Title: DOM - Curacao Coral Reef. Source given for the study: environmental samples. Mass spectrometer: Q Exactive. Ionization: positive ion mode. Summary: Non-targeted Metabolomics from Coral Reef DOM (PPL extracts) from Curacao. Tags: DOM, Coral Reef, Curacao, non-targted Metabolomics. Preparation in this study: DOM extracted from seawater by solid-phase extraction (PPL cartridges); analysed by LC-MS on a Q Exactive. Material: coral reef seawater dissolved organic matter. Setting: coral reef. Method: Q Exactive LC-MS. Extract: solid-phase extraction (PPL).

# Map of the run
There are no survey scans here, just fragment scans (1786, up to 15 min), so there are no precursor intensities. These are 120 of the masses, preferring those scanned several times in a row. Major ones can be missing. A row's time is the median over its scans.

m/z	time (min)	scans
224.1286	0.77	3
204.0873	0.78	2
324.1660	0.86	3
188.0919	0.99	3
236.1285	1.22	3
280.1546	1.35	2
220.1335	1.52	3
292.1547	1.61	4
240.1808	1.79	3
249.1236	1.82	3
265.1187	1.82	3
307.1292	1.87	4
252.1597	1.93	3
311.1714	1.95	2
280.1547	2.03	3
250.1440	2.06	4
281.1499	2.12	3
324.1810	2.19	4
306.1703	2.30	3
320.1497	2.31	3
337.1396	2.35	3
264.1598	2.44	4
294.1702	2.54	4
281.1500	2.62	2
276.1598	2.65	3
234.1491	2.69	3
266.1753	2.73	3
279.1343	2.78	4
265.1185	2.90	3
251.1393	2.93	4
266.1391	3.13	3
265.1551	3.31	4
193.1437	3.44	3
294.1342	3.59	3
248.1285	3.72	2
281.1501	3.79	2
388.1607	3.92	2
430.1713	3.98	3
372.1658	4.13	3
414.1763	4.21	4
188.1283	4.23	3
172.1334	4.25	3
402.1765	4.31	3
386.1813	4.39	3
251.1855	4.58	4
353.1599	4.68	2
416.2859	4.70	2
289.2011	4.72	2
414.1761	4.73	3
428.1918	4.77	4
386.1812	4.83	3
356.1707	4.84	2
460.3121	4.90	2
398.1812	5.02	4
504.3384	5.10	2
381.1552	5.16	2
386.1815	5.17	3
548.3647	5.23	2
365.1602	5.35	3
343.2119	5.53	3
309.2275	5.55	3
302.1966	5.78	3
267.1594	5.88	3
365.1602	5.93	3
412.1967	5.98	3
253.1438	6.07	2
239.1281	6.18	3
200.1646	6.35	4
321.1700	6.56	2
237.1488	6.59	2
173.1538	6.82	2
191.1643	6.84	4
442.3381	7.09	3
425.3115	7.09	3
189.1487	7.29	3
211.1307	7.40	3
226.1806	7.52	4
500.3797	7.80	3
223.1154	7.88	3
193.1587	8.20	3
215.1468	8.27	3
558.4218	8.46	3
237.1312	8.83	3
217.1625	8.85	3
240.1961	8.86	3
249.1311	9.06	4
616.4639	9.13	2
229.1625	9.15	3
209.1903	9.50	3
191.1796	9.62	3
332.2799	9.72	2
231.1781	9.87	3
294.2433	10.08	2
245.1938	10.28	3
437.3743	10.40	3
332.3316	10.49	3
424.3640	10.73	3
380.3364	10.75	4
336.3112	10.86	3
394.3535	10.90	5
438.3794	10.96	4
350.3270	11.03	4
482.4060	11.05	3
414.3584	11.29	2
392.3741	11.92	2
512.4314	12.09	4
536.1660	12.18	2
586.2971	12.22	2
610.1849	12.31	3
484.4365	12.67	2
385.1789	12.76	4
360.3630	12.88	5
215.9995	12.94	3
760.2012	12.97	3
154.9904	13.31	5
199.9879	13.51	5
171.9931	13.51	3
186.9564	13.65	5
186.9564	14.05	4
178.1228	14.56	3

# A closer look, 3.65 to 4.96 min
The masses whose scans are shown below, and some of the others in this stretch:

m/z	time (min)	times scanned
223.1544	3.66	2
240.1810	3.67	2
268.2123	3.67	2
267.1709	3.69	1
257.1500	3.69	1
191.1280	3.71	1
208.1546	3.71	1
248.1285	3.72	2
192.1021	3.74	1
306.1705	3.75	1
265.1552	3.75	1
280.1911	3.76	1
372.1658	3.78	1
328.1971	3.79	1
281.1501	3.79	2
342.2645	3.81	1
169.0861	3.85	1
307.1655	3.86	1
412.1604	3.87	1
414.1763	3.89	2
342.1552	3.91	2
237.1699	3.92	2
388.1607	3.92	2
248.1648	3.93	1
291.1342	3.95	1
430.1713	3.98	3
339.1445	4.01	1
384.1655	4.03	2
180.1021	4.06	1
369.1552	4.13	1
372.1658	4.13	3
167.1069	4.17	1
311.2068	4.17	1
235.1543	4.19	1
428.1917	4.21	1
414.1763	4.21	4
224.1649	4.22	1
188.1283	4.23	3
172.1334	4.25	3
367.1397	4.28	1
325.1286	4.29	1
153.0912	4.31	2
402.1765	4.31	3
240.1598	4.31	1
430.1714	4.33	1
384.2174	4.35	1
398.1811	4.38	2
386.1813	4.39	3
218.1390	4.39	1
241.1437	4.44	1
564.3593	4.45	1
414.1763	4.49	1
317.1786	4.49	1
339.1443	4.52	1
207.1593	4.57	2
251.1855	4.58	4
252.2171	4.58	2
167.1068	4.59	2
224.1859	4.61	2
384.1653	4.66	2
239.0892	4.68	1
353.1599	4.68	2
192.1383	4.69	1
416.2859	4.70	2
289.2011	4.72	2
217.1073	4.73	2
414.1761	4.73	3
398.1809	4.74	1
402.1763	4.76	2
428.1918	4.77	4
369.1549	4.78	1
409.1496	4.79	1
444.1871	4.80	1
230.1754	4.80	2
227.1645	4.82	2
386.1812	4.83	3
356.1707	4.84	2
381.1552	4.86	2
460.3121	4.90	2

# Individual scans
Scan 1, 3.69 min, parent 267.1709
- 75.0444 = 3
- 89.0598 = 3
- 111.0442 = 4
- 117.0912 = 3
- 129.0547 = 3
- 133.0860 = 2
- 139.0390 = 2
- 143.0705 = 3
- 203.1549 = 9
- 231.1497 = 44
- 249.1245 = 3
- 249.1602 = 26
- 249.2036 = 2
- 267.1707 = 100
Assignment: The ion is C14H23N2O3+. (p = 0.97).
Peaks:
75.0444: C3H7O2+
111.0442: C6H7O2+
117.0912: C6H13O2+
129.0547: C6H9O3+
139.0390: C7H7O3+
143.0705: C7H11O3+
203.1549: C13H19N2+ (loss of CH2O2 + H2O)
231.1497: C14H19N2O+ (loss of 2 H2O)
249.1602: C14H21N2O2+ (loss of H2O)
267.1707: C14H23N2O3+ (precursor)

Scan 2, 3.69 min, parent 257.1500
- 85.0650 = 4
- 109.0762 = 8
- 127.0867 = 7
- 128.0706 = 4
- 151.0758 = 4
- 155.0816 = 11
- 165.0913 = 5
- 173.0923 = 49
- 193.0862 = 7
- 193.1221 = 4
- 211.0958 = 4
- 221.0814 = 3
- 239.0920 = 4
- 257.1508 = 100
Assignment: Best ion formula, uncertain: C12H21N2O4+. (p = 0.57).
Peaks:
85.0650: C5H9O+
109.0762: C6H9N2+
127.0867: C6H11N2O+
128.0706: C6H10NO2+
151.0758: C9H11O2+
155.0816: C7H11N2O2+
165.0913: C10H13O2+ (loss of C2H8N2O2)
173.0923: C7H13N2O3+ (loss of C5H8O)
193.0862: C11H13O3+
211.0958: C11H15O4+ (loss of CH6N2)
257.1508: C12H21N2O4+ (precursor)

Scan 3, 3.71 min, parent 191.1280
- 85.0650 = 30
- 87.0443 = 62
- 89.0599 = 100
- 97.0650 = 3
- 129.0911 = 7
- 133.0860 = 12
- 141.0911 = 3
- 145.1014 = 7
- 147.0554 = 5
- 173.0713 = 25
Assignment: Likely formula C9H18O4 ([M+H]+, ion C9H19O4+). (p = 0.96). Likely class: Organooxygen compounds.
Peaks:
85.0650: C5H9O+
87.0443: C4H7O2+
89.0599: C4H9O2+
129.0911: C7H13O2+ (loss of C2H6O2)
133.0860: C6H13O3+ (loss of C3H6O)

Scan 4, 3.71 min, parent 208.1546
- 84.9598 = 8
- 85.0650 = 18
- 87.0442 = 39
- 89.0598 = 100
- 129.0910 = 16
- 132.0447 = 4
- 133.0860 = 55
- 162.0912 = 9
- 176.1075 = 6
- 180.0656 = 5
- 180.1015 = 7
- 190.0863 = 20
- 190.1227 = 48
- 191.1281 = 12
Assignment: Appears at about the same time as scan 3, and together they fit one molecule, C9H18O4, as [M+H]+ there and [M+NH4]+ here. So this ion is probably C9H22NO4+.
Peaks:
85.0650: C5H9O+
87.0442: C4H7O2+
89.0598: C4H9O2+
129.0910: C7H13O2+
133.0860: C6H13O3+ (loss of C3H9NO)

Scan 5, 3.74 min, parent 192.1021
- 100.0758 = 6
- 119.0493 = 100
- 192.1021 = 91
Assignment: The ion is C11H14NO2+. (p = 1.00).
Peaks:
100.0758: C5H10NO+ (loss of C6H4O)
119.0493: C8H7O+ (loss of C3H7NO)
192.1021: C11H14NO2+ (precursor)

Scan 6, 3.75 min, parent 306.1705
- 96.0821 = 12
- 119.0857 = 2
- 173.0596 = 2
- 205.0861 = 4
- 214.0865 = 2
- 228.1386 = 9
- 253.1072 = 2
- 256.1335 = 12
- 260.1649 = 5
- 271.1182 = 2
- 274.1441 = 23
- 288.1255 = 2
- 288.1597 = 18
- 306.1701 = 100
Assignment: Likely formula C17H23NO4 ([M+H]+, ion C17H24NO4+). (p = 0.89).
Peaks:
119.0857: C9H11+
173.0596: C11H9O2+
205.0861: C12H13O3+
228.1386: C15H18NO+ (loss of C2H6O3)
256.1335: C16H18NO2+
260.1649: C16H22NO2+ (loss of CH2O2)
274.1441: C16H20NO3+ (loss of CH4O)
288.1597: C17H22NO3+ (loss of H2O)
306.1701: C17H24NO4+ (precursor)

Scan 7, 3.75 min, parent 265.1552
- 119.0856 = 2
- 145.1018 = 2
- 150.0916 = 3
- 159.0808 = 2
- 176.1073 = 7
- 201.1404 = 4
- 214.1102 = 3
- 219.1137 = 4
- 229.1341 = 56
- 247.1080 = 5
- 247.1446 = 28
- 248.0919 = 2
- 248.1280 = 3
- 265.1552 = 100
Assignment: The ion is C14H21N2O3+. (p = 0.99).
Peaks:
150.0916: C9H12NO+
176.1073: C11H14NO+ (loss of C3H7NO2)
219.1137: C12H15N2O2+ (loss of C2H6O)
229.1341: C14H17N2O+ (loss of 2 H2O)
247.1446: C14H19N2O2+ (loss of H2O)
248.1280: C14H18NO3+ (loss of NH3)
265.1552: C14H21N2O3+ (precursor)

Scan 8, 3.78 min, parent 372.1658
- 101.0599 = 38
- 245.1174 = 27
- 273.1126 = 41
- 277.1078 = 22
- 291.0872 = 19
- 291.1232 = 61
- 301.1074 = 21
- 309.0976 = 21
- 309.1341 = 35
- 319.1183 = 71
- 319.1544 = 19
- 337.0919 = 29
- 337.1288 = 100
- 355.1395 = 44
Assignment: The ion is C17H26NO8+. (p = 1.00).
Peaks:
101.0599: C5H9O2+
245.1174: C15H17O3+
273.1126: C16H17O4+
277.1078: C15H17O5+
291.0872: C15H15O6+
291.1232: C16H19O5+
301.1074: C17H17O5+
309.0976: C15H17O7+
309.1341: C16H21O6+ (loss of CH5NO2)
319.1183: C17H19O6+ (loss of 2 H2O + NH3)
337.1288: C17H21O7+ (loss of H2O + NH3)
355.1395: C17H23O8+ (loss of NH3)

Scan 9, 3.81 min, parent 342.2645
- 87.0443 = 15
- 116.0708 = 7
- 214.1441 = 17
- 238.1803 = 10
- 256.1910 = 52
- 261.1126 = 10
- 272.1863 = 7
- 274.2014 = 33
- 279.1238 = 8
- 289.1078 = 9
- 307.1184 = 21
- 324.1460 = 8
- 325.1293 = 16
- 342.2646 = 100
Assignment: Best ion formula, uncertain: C19H36NO4+. (p = 0.73).
Peaks:
87.0443: C4H7O2+
116.0708: C5H10NO2+
214.1441: C11H20NO3+
238.1803: C14H24NO2+
256.1910: C14H26NO3+ (loss of C5H10O)
272.1863: C14H26NO4+ (loss of C5H10)
274.2014: C14H28NO4+ (loss of C5H8)
342.2646: C19H36NO4+ (precursor)

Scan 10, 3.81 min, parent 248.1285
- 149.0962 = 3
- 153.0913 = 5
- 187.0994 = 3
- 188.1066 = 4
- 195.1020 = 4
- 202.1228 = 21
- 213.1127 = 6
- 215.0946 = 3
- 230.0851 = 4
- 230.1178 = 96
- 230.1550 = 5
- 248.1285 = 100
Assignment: The ion is C14H18NO3+. (p = 1.00).
Peaks:
153.0913: C9H13O2+ (loss of C5H5NO)
188.1066: C12H14NO+ (loss of C2H4O2)
195.1020: C11H15O3+ (loss of C3H3N)
202.1228: C13H16NO+ (loss of CH2O2)
230.1178: C14H16NO2+ (loss of H2O)
248.1285: C14H18NO3+ (precursor)

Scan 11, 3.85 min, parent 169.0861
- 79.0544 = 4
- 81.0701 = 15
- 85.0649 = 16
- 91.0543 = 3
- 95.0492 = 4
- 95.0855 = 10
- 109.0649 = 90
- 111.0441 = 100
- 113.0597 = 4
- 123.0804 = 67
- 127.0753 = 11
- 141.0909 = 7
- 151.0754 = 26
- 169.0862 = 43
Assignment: The ion is C9H13O3+. (p = 1.00).
Candidates for C9H12O3 [M+H]+, with the chance of each:
3-methyl-2-(3-oxobutyl)-2H-furan-5-one, CC(=O)CCC1OC(=O)C=C1C: 0.09
Epoxyoxophorone, CC1(C)CC(=O)C2OC2(C)C1=O: 0.04
2-(3-oxobutyl)cyclopentane-1,3-dione, CC(=O)CCC1C(=O)CCC1=O: 0.03
CC(=O)CCC1=C(C)COC1=O (in silico): 0.03
none of these: 0.81
Peaks:
79.0544: C6H7+ (loss of C3H6O3)
81.0701: C6H9+ (loss of C3H4O3)
85.0649: C5H9O+ (loss of C4H4O2)
95.0492: C6H7O+ (loss of C3H6O2)
95.0855: C7H11+ (loss of C2H2O3)
109.0649: C7H9O+ (loss of C2H4O2)
111.0441: C6H7O2+ (loss of C3H6O)
123.0804: C8H11O+ (loss of CH2O2)
127.0753: C7H11O2+ (loss of C2H2O)
141.0909: C8H13O2+ (loss of CO)
151.0754: C9H11O2+ (loss of H2O)
169.0862: C9H13O3+ (precursor)

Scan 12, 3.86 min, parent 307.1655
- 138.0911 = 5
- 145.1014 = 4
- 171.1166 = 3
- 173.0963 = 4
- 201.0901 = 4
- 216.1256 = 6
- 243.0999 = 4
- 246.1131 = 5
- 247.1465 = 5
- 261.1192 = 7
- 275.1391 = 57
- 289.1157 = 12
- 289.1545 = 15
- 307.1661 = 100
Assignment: The ion is C16H23N2O4+. (p = 0.91).
Peaks:
138.0911: C8H12NO+
145.1014: C11H13+
171.1166: C13H15+
173.0963: C12H13O+
216.1256: C13H16N2O+•
246.1131: C14H16NO3+ (loss of C2H7NO)
275.1391: C15H19N2O3+ (loss of CH4O)
289.1545: C16H21N2O3+ (loss of H2O)
307.1661: C16H23N2O4+ (precursor)

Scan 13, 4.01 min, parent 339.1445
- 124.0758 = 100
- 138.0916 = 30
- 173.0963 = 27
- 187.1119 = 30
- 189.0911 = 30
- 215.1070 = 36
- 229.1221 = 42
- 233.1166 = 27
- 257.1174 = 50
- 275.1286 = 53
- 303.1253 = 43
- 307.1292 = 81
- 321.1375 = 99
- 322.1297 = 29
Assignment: Mass differences fit CH2O2 + H2O to 275.1286. Fragments with one fitting formula: 138.0916 C8H12NO+, 124.0758 C7H10NO+. No confident formula. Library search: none.

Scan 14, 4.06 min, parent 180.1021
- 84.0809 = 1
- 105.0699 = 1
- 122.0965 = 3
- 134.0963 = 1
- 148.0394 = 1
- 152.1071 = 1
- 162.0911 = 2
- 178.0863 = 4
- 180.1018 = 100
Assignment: Likely formula C10H13NO2 ([M+H]+, ion C10H14NO2+). (p = 0.84).
Peaks:
84.0809: C5H10N+ (loss of C5H4O2)
105.0699: C8H9+ (loss of C2H5NO2)
122.0965: C8H12N+ (loss of C2H2O2)
134.0963: C9H12N+ (loss of CH2O2)
152.1071: C9H14NO+ (loss of CO)
162.0911: C10H12NO+ (loss of H2O)
180.1018: C10H14NO2+ (precursor)

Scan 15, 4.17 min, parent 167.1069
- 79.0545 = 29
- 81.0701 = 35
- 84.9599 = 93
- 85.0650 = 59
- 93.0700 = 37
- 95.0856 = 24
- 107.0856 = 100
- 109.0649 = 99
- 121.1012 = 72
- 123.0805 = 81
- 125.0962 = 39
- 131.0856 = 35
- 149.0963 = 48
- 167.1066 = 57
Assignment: Likely formula C10H14O2 ([M+H]+, ion C10H15O2+). (p = 0.84).
Peaks:
79.0545: C6H7+ (loss of C4H8O2)
81.0701: C6H9+ (loss of C4H6O2)
85.0650: C5H9O+ (loss of C5H6O)
93.0700: C7H9+ (loss of C3H6O2)
95.0856: C7H11+ (loss of C3H4O2)
107.0856: C8H11+ (loss of C2H4O2)
109.0649: C7H9O+ (loss of C3H6O)
121.1012: C9H13+ (loss of CH2O2)
123.0805: C8H11O+ (loss of C2H4O)
125.0962: C8H13O+ (loss of C2H2O)
131.0856: C10H11+ (loss of 2 H2O)
149.0963: C10H13O+ (loss of H2O)
167.1066: C10H15O2+ (precursor)

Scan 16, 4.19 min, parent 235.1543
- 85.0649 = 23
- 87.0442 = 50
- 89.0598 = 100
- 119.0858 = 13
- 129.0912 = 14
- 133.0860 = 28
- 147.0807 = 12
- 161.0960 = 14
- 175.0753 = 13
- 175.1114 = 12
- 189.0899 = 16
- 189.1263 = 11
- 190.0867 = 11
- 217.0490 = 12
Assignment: Fragments with one fitting formula: 133.0860 C6H13O3+, 129.0912 C7H13O2+, 89.0598 C4H9O2+, 87.0442 C4H7O2+, 85.0649 C5H9O+. Often a marker: 133.0860 (polyethylene glycol unit), 89.0598 (polyethylene glycol unit); isomers are possible. Tentative formulas, best first: C11H23O5+ 0.41. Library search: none.

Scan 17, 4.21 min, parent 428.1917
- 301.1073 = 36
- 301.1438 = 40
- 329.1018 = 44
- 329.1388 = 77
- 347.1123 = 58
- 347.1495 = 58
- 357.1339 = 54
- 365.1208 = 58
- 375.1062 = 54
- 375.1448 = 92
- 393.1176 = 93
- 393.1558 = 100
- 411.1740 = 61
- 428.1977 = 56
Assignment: No confident formula. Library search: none.

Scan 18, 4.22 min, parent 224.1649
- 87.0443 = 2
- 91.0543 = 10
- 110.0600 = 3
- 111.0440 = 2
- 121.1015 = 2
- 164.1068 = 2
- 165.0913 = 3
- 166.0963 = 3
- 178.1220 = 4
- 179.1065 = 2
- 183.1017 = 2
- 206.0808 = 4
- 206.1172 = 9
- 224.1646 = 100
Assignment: Likely formula C13H21NO2 ([M+H]+, ion C13H22NO2+). (p = 0.73).
Candidates for C13H21NO2 [M+H]+, with the chance of each:
Toliprolol, Cc1cccc(OCC(O)CNC(C)C)c1: 0.23
none of these: 0.77
Peaks:
87.0443: C4H7O2+
91.0543: C7H7+
110.0600: C6H8NO+
111.0440: C6H7O2+
121.1015: C9H13+
164.1068: C10H14NO+ (loss of C3H8O)
165.0913: C10H13O2+ (loss of C3H9N)
178.1220: C11H16NO+ (loss of C2H6O)
179.1065: C11H15O2+ (loss of C2H7N)
224.1646: C13H22NO2+ (precursor)

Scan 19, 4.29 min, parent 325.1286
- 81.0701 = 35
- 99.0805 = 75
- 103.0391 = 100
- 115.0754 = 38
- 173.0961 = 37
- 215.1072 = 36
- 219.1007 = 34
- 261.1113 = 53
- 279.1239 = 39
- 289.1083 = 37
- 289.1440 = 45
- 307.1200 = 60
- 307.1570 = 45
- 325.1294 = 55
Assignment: Mass differences fit 2 H2O to 289.1083, CH2O2 to 279.1239, CH2O2 + H2O to 261.1113. Fragments with one fitting formula: 115.0754 C6H11O2+, 103.0391 C4H7O3+, 99.0805 C6H11O+, 81.0701 C6H9+. No confident formula. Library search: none.

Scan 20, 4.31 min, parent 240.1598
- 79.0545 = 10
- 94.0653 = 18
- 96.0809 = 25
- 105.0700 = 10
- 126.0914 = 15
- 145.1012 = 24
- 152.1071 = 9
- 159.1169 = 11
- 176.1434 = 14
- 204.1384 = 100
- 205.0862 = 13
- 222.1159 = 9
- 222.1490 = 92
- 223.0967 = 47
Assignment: Likely formula C13H21NO3 ([M+H]+, ion C13H22NO3+). (p = 0.71).
Peaks:
79.0545: C6H7+
94.0653: C6H8N+
96.0809: C6H10N+
105.0700: C8H9+
126.0914: C7H12NO+
145.1012: C11H13+
152.1071: C9H14NO+ (loss of C4H8O2)
159.1169: C12H15+
176.1434: C12H18N+ (loss of CH2O2 + H2O)
204.1384: C13H18NO+ (loss of 2 H2O)
222.1490: C13H20NO2+ (loss of H2O)

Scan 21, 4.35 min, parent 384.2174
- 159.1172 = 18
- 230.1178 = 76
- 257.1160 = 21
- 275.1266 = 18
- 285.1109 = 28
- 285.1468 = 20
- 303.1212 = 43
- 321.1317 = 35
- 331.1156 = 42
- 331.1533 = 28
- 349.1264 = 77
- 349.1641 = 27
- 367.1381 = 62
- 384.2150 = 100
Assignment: Best ion formula, uncertain: C23H30NO4+.

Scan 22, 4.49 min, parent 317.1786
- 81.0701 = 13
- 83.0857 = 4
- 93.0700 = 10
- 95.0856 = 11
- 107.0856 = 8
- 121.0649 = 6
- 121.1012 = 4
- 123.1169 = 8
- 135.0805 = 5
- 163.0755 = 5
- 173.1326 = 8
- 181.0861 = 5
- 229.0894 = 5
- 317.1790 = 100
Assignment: Tentative formulas, best first: C16H29O4S+ 0.53. Top candidate: [M+H]+ of C16H28O4S. If C16H29O4S+: assigned ions: 229.0894 C11H17O3S+, 181.0861 C10H13O3+, 173.1326 C13H17+, 163.0755 C10H11O2+, 135.0805 C9H11O+, 123.1169 C9H15+, 121.1012 C9H13+, 121.0649 C8H9O+, 107.0856 C8H11+, 95.0856 C7H11+, 93.0700 C7H9+, 83.0857 C6H11+, 81.0701 C6H9+. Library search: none.

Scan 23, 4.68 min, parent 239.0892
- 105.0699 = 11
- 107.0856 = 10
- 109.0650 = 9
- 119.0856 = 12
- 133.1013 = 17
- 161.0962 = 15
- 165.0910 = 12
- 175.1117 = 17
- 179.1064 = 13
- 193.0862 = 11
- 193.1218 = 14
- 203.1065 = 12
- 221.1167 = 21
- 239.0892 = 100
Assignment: Likely formula C10H16O5 ([M+Na]+, ion C10H16NaO5+). This ion alone may not settle the call. (p = 0.70).
Peaks:
105.0699: C8H9+
107.0856: C8H11+
109.0650: C7H9O+
119.0856: C9H11+
165.0910: C10H13O2+
239.0892: C10H16NaO5+ (precursor)

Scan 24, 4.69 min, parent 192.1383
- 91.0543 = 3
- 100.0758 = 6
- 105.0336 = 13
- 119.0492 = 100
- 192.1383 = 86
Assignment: The ion is C12H18NO+. (p = 1.00). Likely class: Benzene and substituted derivatives.
Peaks:
100.0758: C5H10NO+ (loss of C7H8)
105.0336: C7H5O+ (loss of C5H13N)
119.0492: C8H7O+ (loss of C4H11N)
192.1383: C12H18NO+ (precursor)

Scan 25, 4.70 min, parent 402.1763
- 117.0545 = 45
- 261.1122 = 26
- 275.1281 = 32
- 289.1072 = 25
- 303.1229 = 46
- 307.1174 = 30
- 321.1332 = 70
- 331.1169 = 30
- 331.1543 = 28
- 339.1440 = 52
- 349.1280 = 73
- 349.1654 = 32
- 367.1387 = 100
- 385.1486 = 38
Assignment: Likely formula C18H24O9 ([M+NH4]+, ion C18H28NO9+). (p = 0.96).
Peaks:
117.0545: C5H9O3+
261.1122: C15H17O4+
275.1281: C16H19O4+
289.1072: C16H17O5+
303.1229: C17H19O5+
307.1174: C16H19O6+
321.1332: C17H21O6+
331.1169: C18H19O6+
339.1440: C17H23O7+ (loss of CH5NO2)
349.1280: C18H21O7+ (loss of 2 H2O + NH3)
367.1387: C18H23O8+ (loss of H2O + NH3)
385.1486: C18H25O9+ (loss of NH3)

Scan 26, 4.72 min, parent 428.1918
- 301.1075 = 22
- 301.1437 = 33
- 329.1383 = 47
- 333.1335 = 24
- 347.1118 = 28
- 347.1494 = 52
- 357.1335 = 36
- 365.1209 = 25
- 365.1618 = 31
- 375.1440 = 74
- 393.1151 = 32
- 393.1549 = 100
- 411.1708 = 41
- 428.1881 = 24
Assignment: Likely formula C20H26O9 ([M+NH4]+, ion C20H30NO9+). (p = 0.98).
Peaks:
301.1075: C17H17O5+
301.1437: C18H21O4+
329.1383: C19H21O5+
333.1335: C18H21O6+
347.1118: C18H19O7+
347.1494: C19H23O6+
357.1335: C20H21O6+
375.1440: C20H23O7+ (loss of 2 H2O + NH3)
393.1549: C20H25O8+ (loss of H2O + NH3)
428.1881: C20H30NO9+ (precursor)

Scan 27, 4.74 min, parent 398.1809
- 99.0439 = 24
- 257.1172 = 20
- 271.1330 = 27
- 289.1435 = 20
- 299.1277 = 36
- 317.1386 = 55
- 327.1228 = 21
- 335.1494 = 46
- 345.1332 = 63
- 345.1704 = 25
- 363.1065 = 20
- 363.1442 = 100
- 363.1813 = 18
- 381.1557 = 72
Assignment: Likely formula C19H24O8 ([M+NH4]+, ion C19H28NO8+). (p = 0.97).
Peaks:
99.0439: C5H7O2+
257.1172: C16H17O3+
271.1330: C17H19O3+
289.1435: C17H21O4+
299.1277: C18H19O4+
317.1386: C18H21O5+
327.1228: C19H19O5+
335.1494: C18H23O6+ (loss of CH5NO2)
345.1332: C19H21O6+ (loss of 2 H2O + NH3)
363.1442: C19H23O7+ (loss of H2O + NH3)
381.1557: C19H25O8+ (loss of NH3)

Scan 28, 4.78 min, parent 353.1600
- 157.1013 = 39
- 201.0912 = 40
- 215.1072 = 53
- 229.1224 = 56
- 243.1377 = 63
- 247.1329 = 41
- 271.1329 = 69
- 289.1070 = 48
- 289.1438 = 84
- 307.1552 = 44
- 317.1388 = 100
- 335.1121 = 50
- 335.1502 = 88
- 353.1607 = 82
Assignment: Likely formula C18H24O7 ([M+H]+, ion C18H25O7+). (p = 0.92).
Candidates for C18H24O7 [M+H]+, with the chance of each:
C=C(C)C1C2OC(=O)C1C1(O)C3OC3C3(CCC(C)(O)O3)C1(C)C2O: 0.07
CC(O)C1OC(=O)CC2C1CC1OC(=O)C3(C)C(O)C4OC4C2(C)C13 (in silico): 0.04
none of these: 0.89
Peaks:
157.1013: C12H13+
201.0912: C13H13O2+
215.1072: C14H15O2+
229.1224: C15H17O2+
243.1377: C16H19O2+
247.1329: C15H19O3+
271.1329: C17H19O3+
289.1070: C16H17O5+
289.1438: C17H21O4+ (loss of CH2O2 + H2O)
307.1552: C17H23O5+ (loss of CH2O2)
317.1388: C18H21O5+ (loss of 2 H2O)
335.1502: C18H23O6+ (loss of H2O)
353.1607: C18H25O7+ (precursor)

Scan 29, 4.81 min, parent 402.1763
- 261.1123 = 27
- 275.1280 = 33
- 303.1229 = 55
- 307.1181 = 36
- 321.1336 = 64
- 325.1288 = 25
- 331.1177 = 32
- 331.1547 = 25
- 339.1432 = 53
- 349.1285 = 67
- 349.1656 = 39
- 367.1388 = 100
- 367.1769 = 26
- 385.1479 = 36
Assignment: Likely formula C18H24O9 ([M+NH4]+, ion C18H28NO9+). (p = 0.95).
Peaks:
261.1123: C15H17O4+
275.1280: C16H19O4+
303.1229: C17H19O5+
307.1181: C16H19O6+
321.1336: C17H21O6+
325.1288: C16H21O7+ (loss of C2H7NO2)
331.1177: C18H19O6+
339.1432: C17H23O7+ (loss of CH5NO2)
349.1285: C18H21O7+ (loss of 2 H2O + NH3)
367.1388: C18H23O8+ (loss of H2O + NH3)

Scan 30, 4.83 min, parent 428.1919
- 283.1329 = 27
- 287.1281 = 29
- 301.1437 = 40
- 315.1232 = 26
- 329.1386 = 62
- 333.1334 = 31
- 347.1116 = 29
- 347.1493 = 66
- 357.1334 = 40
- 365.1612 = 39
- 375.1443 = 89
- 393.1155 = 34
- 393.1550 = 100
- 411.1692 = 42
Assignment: Likely formula C20H26O9 ([M+NH4]+, ion C20H30NO9+). (p = 0.98).
Peaks:
283.1329: C18H19O3+
287.1281: C17H19O4+
301.1437: C18H21O4+
315.1232: C18H19O5+
329.1386: C19H21O5+
333.1334: C18H21O6+
347.1116: C18H19O7+
347.1493: C19H23O6+
357.1334: C20H21O6+
375.1443: C20H23O7+ (loss of 2 H2O + NH3)
393.1550: C20H25O8+ (loss of H2O + NH3)

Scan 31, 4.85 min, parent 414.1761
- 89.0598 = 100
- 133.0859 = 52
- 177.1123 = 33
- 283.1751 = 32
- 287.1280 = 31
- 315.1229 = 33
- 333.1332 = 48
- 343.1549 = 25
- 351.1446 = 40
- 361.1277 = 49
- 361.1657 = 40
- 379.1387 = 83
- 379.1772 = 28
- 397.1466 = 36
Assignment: Likely formula C19H24O9 ([M+NH4]+, ion C19H28NO9+). (p = 0.98).
Peaks:
89.0598: C4H9O2+
133.0859: C6H13O3+
177.1123: C8H17O4+
287.1280: C17H19O4+
315.1229: C18H19O5+
333.1332: C18H21O6+
351.1446: C18H23O7+ (loss of CH5NO2)
361.1277: C19H21O7+ (loss of 2 H2O + NH3)
379.1387: C19H23O8+ (loss of H2O + NH3)

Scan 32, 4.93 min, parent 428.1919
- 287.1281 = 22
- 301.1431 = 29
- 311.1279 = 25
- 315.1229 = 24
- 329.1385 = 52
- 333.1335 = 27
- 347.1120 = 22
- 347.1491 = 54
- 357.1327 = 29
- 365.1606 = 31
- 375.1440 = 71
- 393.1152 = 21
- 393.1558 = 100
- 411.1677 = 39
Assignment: Likely formula C20H26O9 ([M+NH4]+, ion C20H30NO9+). (p = 0.98).
Peaks:
287.1281: C17H19O4+
301.1431: C18H21O4+
311.1279: C19H19O4+
315.1229: C18H19O5+
329.1385: C19H21O5+
333.1335: C18H21O6+
347.1120: C18H19O7+
347.1491: C19H23O6+
357.1327: C20H21O6+
365.1606: C19H25O7+ (loss of CH5NO2)
375.1440: C20H23O7+ (loss of 2 H2O + NH3)
393.1558: C20H25O8+ (loss of H2O + NH3)

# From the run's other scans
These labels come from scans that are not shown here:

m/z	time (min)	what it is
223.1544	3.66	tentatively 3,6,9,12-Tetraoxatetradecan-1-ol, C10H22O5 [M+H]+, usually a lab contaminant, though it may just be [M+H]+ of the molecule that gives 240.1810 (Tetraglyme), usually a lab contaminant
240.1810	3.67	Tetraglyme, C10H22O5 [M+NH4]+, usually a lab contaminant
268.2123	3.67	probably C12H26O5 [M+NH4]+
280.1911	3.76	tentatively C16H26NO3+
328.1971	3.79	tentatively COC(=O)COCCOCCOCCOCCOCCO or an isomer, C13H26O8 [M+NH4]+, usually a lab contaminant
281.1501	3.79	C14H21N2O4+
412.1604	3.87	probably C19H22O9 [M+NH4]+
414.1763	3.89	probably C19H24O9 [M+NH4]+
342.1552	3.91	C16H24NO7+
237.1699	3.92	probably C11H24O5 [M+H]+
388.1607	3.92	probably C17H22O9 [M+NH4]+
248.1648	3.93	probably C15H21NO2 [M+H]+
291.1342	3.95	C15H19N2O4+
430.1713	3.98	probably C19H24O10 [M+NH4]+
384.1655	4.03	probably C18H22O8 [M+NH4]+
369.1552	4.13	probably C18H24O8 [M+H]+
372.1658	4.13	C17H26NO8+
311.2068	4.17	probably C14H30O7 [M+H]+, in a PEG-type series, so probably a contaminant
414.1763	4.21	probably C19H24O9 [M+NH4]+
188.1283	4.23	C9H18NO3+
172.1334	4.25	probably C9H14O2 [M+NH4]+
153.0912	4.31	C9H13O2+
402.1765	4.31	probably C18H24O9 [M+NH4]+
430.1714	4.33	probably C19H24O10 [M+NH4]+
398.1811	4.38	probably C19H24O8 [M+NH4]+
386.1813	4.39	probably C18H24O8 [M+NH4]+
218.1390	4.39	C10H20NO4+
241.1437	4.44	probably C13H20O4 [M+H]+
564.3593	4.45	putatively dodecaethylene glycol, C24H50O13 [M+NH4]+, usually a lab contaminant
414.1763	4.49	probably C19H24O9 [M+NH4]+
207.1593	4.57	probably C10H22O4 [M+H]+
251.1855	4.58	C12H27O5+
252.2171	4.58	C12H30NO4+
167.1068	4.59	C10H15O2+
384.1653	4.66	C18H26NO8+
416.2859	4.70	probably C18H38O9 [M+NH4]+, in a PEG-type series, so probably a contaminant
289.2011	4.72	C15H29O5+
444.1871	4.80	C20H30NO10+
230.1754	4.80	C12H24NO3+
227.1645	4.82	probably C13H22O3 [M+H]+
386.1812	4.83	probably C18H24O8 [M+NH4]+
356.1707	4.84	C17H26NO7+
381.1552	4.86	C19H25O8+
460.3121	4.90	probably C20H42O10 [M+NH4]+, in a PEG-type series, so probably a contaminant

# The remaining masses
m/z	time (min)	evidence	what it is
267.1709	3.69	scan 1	C14H23N2O3+
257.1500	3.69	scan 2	tentatively C12H21N2O4+
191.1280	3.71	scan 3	probably C9H18O4 [M+H]+
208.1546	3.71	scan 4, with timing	probably [M+NH4]+ of the molecule that gives 191.1280 (C9H18O4)
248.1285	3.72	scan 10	C14H18NO3+
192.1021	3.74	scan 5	C11H14NO2+
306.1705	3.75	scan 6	probably C17H23NO4 [M+H]+
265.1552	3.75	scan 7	C14H21N2O3+
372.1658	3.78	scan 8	C17H26NO8+
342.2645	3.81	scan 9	tentatively C19H36NO4+
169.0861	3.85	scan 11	C9H13O3+
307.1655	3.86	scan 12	C16H23N2O4+
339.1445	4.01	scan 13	unlabelled
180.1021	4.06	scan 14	probably C10H13NO2 [M+H]+
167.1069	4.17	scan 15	probably C10H14O2 [M+H]+
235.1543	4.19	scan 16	unlabelled
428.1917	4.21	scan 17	unlabelled
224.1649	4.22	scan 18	probably C13H21NO2 [M+H]+
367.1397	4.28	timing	probably [M+H-H2O]+ of the molecule that gives 402.1765 (C18H24O9)
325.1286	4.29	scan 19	unlabelled
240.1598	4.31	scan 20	probably C13H21NO3 [M+H]+
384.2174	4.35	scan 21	tentatively C23H30NO4+
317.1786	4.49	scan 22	unlabelled
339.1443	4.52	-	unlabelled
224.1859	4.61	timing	probably [M+NH4]+ of the molecule that gives 207.1593 (C10H22O4)
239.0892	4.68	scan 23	probably C10H16O5 [M+Na]+
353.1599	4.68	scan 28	probably C18H24O7 [M+H]+
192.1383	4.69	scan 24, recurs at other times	C12H18NO+ (perhaps background, or a peak's tail)
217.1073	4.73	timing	probably [M+H]+ of the molecule that gives 239.0892 (C10H16O5)
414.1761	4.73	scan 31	probably C19H24O9 [M+NH4]+
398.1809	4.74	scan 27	probably C19H24O8 [M+NH4]+
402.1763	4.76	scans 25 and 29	probably C18H24O9 [M+NH4]+
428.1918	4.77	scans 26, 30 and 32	probably C20H26O9 [M+NH4]+
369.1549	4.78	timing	probably [M+H]+ of the molecule that gives 386.1812 (C18H24O8)
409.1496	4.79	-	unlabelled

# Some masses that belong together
- At 3.71 min, 2 masses probably come from one molecule, C9H18O4: 191.1280 [M+H]+ and 208.1546 [M+NH4]+.
- At 4.31 min, 2 masses probably come from one molecule, C18H24O9: 402.1765 [M+NH4]+ and 367.1397 [M+H-H2O]+.
- At 4.57 min, 2 masses probably come from one molecule, C10H22O4: 207.1593 [M+H]+ and 224.1859 [M+NH4]+.
- At 4.68 min, 2 masses probably come from one molecule, C10H16O5: 239.0892 [M+Na]+ and 217.1073 [M+H]+.
- At 4.83 min, 2 masses probably come from one molecule, C18H24O8: 386.1812 [M+NH4]+ and 369.1549 [M+H]+.